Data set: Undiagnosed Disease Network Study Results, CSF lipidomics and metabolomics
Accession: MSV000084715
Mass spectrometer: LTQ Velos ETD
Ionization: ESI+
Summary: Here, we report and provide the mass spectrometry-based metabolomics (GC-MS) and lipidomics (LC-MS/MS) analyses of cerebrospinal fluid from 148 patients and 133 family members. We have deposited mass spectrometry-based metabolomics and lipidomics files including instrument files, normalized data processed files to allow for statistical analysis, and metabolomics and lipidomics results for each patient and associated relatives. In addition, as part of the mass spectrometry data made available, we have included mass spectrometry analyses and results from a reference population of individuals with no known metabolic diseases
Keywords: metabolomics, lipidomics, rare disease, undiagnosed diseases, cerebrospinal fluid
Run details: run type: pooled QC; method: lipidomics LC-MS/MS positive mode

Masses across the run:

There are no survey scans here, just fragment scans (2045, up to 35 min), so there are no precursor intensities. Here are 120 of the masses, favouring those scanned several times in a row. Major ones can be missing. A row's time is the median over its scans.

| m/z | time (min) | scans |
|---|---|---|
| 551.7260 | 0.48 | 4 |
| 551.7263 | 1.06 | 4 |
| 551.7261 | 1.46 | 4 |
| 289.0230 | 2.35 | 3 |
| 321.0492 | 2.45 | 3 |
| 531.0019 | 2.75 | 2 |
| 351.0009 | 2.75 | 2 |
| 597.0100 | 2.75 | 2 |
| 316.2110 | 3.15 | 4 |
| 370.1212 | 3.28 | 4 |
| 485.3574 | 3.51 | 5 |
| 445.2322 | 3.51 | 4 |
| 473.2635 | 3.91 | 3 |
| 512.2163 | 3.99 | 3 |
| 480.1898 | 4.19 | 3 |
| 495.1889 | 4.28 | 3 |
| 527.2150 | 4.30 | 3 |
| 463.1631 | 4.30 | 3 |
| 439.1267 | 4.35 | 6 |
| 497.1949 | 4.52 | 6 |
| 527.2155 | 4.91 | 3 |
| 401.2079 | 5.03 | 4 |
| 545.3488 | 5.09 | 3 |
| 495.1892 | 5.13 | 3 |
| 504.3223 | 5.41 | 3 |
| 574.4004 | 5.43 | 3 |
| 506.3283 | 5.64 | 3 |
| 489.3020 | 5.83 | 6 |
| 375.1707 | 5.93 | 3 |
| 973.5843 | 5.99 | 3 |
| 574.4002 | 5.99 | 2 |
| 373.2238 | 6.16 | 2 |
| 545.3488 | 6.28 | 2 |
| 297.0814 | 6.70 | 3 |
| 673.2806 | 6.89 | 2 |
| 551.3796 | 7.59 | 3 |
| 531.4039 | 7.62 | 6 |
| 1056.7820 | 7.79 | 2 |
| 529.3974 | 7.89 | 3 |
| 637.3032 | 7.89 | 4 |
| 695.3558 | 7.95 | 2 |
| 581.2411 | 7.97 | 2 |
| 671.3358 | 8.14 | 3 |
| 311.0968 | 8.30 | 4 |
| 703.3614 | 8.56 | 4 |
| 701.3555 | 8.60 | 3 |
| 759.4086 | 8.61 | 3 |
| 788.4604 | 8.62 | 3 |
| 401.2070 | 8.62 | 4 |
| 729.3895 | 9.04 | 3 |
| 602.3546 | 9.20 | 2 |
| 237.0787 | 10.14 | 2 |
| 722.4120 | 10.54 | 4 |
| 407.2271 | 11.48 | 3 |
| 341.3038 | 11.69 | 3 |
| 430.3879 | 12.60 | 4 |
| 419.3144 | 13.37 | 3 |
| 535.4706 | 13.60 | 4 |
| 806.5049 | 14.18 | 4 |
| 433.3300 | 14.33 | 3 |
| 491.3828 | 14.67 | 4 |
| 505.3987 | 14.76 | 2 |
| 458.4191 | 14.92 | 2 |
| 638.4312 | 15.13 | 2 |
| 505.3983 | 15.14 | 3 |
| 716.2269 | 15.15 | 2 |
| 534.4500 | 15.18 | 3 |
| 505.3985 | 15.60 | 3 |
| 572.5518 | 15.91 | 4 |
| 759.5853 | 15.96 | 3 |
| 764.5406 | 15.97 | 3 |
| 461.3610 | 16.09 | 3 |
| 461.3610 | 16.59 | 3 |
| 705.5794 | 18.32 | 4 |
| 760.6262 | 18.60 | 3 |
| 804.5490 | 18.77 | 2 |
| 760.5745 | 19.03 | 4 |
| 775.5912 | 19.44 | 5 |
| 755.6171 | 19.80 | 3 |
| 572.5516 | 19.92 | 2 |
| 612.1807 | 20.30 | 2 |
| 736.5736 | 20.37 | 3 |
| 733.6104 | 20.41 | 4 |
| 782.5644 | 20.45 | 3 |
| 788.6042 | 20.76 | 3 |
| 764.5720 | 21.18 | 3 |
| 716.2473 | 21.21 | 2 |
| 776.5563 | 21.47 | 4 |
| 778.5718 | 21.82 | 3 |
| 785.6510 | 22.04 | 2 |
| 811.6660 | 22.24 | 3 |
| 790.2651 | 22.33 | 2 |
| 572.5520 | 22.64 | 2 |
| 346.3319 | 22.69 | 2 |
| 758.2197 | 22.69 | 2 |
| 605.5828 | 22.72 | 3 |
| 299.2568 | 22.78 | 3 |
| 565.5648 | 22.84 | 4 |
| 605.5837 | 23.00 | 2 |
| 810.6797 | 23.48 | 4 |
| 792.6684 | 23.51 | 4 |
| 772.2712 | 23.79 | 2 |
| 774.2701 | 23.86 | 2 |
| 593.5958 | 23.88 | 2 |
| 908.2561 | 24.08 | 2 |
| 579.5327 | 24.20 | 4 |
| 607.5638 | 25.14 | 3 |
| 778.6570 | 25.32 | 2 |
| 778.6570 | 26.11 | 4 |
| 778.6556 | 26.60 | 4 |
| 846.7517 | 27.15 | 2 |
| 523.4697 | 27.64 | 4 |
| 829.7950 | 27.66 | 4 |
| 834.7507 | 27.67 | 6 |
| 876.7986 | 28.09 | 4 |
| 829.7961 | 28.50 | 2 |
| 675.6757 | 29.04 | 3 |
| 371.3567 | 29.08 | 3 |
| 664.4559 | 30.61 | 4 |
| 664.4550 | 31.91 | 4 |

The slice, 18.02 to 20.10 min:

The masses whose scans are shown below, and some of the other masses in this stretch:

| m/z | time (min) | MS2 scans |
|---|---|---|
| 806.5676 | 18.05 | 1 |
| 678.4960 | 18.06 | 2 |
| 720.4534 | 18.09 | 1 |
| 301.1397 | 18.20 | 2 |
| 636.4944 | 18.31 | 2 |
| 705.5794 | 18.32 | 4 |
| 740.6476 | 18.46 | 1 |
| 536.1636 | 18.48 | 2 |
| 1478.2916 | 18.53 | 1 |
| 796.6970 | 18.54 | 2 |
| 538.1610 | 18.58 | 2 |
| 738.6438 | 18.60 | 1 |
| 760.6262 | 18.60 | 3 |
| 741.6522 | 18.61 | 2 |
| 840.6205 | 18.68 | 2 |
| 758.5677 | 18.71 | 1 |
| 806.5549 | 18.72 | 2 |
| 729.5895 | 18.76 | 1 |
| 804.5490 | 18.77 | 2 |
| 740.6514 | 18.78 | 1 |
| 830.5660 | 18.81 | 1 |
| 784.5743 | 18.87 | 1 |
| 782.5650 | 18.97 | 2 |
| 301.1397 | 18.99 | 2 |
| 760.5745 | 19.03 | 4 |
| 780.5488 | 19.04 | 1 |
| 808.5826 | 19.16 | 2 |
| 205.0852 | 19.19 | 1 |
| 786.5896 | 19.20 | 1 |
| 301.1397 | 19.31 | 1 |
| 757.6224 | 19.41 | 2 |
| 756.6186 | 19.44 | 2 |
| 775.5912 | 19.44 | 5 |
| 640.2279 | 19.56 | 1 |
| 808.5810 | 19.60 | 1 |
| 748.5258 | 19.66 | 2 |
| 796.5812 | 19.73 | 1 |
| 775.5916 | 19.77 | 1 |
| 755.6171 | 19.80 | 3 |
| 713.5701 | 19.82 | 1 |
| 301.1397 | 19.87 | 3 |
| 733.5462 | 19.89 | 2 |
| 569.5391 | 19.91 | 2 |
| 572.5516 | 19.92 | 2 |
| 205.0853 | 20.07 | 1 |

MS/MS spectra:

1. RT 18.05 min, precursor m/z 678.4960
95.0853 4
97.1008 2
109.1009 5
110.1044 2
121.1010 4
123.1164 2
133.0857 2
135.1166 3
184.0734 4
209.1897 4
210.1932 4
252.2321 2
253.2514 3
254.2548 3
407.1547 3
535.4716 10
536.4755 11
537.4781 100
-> Ion formula probably C36H71NO8P+. The selected precursor is its M+2 isotope peak.

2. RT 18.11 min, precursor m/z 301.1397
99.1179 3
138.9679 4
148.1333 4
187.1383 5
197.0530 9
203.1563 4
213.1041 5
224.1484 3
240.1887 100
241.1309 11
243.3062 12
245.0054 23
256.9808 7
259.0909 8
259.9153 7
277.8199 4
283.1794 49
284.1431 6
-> Ion formula probably C16H22NaO4+. This scan alone may not settle the call.

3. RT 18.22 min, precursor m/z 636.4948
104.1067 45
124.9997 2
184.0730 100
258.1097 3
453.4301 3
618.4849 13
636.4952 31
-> C34H70NO7P, seen as [M+H]+: LPC 26:0.
Peak assignments:
- 104.1067 C5H14NO+
- 124.9997 C2H6O4P+
- 184.0730 C5H15NO4P+
- 453.4301 C29H57O3+
- 636.4952 C34H71NO7P+ (precursor)

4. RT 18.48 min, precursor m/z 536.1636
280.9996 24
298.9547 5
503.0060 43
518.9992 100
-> Reads as siloxane background ion. This scan alone may not settle the call.

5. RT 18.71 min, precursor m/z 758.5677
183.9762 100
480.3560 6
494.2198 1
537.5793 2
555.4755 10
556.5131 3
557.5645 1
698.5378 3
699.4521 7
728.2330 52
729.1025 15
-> Ion formula probably C42H81NO8P+. Likely class: Glycerophospholipids.

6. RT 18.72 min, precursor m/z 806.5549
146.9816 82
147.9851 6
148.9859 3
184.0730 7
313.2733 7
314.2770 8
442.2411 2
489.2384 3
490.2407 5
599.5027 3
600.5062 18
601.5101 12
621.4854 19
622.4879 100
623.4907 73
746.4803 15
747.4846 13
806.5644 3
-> Probably PC 36:4, C44H80NO8P, as [M+Na]+. The selected precursor is its M+2 isotope peak.

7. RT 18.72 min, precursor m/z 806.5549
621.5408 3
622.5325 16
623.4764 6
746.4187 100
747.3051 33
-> The ion is C44H80NNaO8P+. The selected precursor is its M+2 isotope peak.

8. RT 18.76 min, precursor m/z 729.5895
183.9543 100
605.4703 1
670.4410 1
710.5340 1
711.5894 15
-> The ion is C41H82N2O6P+. This scan alone may not settle the call.

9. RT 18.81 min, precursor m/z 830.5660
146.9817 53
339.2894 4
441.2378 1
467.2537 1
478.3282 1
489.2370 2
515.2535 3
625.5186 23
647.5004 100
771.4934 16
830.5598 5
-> C46H82NNaO8P+; most likely C46H82NO8P as [M+Na]+. No structure assigned.
Peak assignments:
- 146.9817 C2H5NaO4P+
- 625.5186 C41H69O4+
- 771.4934 C43H73NaO8P+ loss of C3H9N
- 830.5598 C46H82NNaO8P+ (precursor)

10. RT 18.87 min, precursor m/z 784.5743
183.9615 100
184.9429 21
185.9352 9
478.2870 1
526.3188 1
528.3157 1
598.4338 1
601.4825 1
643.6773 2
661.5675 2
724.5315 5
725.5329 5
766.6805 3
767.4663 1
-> Ion formula probably C44H81NO8P+. The selected precursor is its M+2 isotope peak.

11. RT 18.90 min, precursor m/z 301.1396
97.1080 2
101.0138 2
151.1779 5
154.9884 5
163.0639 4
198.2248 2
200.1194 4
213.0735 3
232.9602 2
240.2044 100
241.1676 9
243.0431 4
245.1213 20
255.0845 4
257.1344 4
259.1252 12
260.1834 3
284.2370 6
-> The ion is C16H22NaO4+. Another ion of the same compound would help confirm this.

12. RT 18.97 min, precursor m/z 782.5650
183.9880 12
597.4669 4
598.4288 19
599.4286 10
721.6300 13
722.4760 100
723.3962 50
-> The ion is C42H82NNaO8P+. This scan alone may not settle the call. Much of the strong signal is not assigned to this ion.

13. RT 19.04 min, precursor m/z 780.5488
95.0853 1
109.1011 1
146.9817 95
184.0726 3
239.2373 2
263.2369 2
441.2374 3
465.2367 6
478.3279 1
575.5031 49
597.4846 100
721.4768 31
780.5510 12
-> C42H80NNaO8P+; most likely C42H80NO8P as [M+Na]+. No structure assigned.
Peak assignments:
- 146.9817 C2H5NaO4P+
- 465.2367 C23H39NaO6P+
- 575.5031 C37H67O4+
- 721.4768 C39H71NaO8P+ loss of C3H9N
- 780.5510 C42H80NNaO8P+ (precursor)

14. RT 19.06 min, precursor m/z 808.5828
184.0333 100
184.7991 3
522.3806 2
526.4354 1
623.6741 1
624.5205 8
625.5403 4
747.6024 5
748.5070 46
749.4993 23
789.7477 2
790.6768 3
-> Ion formula probably C46H83NO8P+. This scan alone may not settle the call.

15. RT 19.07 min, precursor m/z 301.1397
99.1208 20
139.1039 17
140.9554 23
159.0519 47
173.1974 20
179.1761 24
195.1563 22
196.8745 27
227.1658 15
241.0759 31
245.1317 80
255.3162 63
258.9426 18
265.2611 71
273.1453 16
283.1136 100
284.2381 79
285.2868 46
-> Ion formula probably C16H22NaO4+. Another ion of the same compound would help confirm this.

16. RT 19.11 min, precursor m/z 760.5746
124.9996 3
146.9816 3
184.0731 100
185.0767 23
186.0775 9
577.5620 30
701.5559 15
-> Ion formula probably C42H81NO8P+. The selected precursor is its M+2 isotope peak.

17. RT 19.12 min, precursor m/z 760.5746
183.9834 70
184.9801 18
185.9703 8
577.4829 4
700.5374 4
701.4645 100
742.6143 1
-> Ion formula probably C42H81NO8P+. The selected precursor is its M+2 isotope peak.

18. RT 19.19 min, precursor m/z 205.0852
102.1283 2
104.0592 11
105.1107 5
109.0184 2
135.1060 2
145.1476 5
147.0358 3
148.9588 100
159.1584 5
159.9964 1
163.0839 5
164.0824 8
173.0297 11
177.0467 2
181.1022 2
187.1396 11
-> Ion formula probably C12H13O3+. This scan alone may not settle the call. Much of the strong signal is not assigned to this ion.

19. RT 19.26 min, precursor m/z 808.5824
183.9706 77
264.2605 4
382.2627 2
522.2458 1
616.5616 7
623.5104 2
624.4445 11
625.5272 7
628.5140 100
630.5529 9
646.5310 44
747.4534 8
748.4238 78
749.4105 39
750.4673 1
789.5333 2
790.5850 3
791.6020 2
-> Ion formula probably C46H83NO8P+. This scan alone may not settle the call. Much of the strong signal is not assigned to this ion.

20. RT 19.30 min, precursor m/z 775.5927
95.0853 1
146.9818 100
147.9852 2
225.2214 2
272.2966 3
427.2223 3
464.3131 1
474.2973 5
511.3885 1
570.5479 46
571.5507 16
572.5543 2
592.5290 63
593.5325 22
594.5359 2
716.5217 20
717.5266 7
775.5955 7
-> Ion formula probably C42H84N2O8P+. This scan alone may not settle the call.
Peak assignments:
- 474.2973 C24H45NO6P+
- 592.5290 C37H70NO4+
- 716.5217 C39H75NO8P+ loss of C3H9N
- 775.5955 C42H84N2O8P+ (precursor)

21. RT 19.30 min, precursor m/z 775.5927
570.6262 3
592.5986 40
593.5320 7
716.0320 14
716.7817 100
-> Ion formula probably C42H84N2O8P+. This scan alone may not settle the call. Much of the strong signal is not assigned to this ion.

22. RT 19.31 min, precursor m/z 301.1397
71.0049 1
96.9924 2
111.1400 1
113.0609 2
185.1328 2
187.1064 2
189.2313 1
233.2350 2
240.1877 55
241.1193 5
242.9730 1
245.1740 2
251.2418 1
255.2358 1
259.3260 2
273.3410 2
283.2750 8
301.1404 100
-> The ion is C16H22NaO4+. Another ion of the same compound would help confirm this.

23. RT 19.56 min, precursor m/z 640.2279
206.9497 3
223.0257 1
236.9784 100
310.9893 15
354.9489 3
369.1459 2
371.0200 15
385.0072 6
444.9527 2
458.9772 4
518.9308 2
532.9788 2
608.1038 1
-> Ranked ion formulas (unconfirmed): C30H37F3N3O7S+ 0.32.

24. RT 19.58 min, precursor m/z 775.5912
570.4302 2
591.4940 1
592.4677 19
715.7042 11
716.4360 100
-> Ion formula probably C42H84N2O8P+. This scan alone may not settle the call. Much of the strong signal is not assigned to this ion.

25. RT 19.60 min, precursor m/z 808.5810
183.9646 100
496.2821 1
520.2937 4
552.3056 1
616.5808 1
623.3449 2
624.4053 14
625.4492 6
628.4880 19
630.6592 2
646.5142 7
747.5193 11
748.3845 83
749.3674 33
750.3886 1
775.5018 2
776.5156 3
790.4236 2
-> Ion formula probably C46H83NO8P+. This scan alone may not settle the call.

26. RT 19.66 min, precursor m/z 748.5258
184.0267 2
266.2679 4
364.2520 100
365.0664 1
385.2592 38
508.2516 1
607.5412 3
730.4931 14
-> A weak lead: PE 38:5, C43H76NO8P, [M+H-H2O]+.
Peak assignments:
- 730.4931 C43H71O7P+•

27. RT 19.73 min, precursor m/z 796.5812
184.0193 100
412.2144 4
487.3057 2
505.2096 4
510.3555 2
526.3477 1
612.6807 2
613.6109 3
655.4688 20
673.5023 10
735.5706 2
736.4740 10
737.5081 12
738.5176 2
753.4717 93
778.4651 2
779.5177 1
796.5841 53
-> Ion formula probably C45H83NO8P+. This scan alone may not settle the call. Much of the strong signal is not assigned to this ion.

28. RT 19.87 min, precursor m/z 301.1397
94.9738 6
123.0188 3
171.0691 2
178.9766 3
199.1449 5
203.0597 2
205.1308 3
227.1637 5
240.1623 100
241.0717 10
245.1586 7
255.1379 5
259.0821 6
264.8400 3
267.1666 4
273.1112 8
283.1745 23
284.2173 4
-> The ion is C16H22NaO4+. Another ion of the same compound would help confirm this.

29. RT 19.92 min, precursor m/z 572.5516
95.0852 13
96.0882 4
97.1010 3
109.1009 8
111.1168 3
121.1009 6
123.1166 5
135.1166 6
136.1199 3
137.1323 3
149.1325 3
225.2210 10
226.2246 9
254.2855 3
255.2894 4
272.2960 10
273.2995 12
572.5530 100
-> By mass alone: 149.1325 C11H17+, 137.1323 C10H17+, 135.1166 C10H15+, 123.1166 C9H15+, 121.1009 C9H13+, 111.1168 C8H15+, 109.1009 C8H13+, 97.1010 C7H13+, 95.0852 C7H11+.

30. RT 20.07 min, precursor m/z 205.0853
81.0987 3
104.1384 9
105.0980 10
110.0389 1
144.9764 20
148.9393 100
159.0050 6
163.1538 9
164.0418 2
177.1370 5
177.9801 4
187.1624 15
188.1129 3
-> The ion is C12H13O3+. This scan alone may not settle the call. Much of the strong signal is not assigned to this ion.

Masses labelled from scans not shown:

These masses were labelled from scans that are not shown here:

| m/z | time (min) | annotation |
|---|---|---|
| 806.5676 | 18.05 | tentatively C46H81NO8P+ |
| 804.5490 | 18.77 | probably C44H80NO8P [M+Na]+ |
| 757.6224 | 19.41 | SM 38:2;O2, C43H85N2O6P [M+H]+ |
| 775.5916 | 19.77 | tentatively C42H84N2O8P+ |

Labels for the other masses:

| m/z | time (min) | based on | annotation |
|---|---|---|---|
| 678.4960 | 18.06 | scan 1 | perhaps an isotope peak of C36H71NO8P+ |
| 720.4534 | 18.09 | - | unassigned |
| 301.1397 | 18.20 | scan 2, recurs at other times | tentatively C16H22NaO4+ (perhaps background, or a peak's tail) |
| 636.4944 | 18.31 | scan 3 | putatively LPC 26:0, C34H70NO7P [M+H]+ |
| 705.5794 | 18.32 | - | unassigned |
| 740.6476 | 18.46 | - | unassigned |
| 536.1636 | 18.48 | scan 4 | probably a siloxane background ion |
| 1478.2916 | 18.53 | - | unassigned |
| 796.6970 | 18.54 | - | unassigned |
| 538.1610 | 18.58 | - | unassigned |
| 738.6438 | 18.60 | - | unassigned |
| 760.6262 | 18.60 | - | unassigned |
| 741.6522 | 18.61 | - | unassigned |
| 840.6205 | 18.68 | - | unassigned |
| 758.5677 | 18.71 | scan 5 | tentatively C42H81NO8P+ |
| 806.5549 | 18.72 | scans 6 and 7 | perhaps an isotope peak of C44H80NNaO8P+ |
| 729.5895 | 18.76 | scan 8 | probably C41H82N2O6P+ |
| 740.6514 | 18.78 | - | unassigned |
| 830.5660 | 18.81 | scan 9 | probably C46H82NO8P [M+Na]+ |
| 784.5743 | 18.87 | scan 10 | perhaps an isotope peak of C44H81NO8P+ |
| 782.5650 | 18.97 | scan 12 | probably C42H82NNaO8P+ (the spectrum may be mixed) |
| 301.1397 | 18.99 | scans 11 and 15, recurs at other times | probably C16H22NaO4+ (perhaps background, or a peak's tail) |
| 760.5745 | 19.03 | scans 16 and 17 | perhaps an isotope peak of C42H81NO8P+ |
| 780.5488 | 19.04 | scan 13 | probably C42H80NO8P [M+Na]+ |
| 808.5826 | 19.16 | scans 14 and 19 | tentatively C46H83NO8P+ |
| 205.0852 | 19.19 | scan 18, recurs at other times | tentatively C12H13O3+ (the spectrum may be mixed) (perhaps background, or a peak's tail) |
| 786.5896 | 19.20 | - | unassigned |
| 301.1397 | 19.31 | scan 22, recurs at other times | probably C16H22NaO4+ (perhaps background, or a peak's tail) |
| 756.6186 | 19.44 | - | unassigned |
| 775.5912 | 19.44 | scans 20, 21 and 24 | tentatively C42H84N2O8P+ |
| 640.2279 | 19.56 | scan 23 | unassigned |
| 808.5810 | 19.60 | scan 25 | tentatively C46H83NO8P+ |
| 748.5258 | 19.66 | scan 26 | tentatively PE 38:5, C43H76NO8P [M+H-H2O]+ |
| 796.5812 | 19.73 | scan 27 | tentatively C45H83NO8P+ (the spectrum may be mixed) |
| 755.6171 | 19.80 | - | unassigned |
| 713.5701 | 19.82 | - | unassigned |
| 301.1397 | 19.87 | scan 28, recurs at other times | probably C16H22NaO4+ (perhaps background, or a peak's tail) |
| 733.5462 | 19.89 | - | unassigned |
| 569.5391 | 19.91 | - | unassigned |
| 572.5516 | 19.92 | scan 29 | unassigned |
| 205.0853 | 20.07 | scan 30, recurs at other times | probably C12H13O3+ (the spectrum may be mixed) (perhaps background, or a peak's tail) |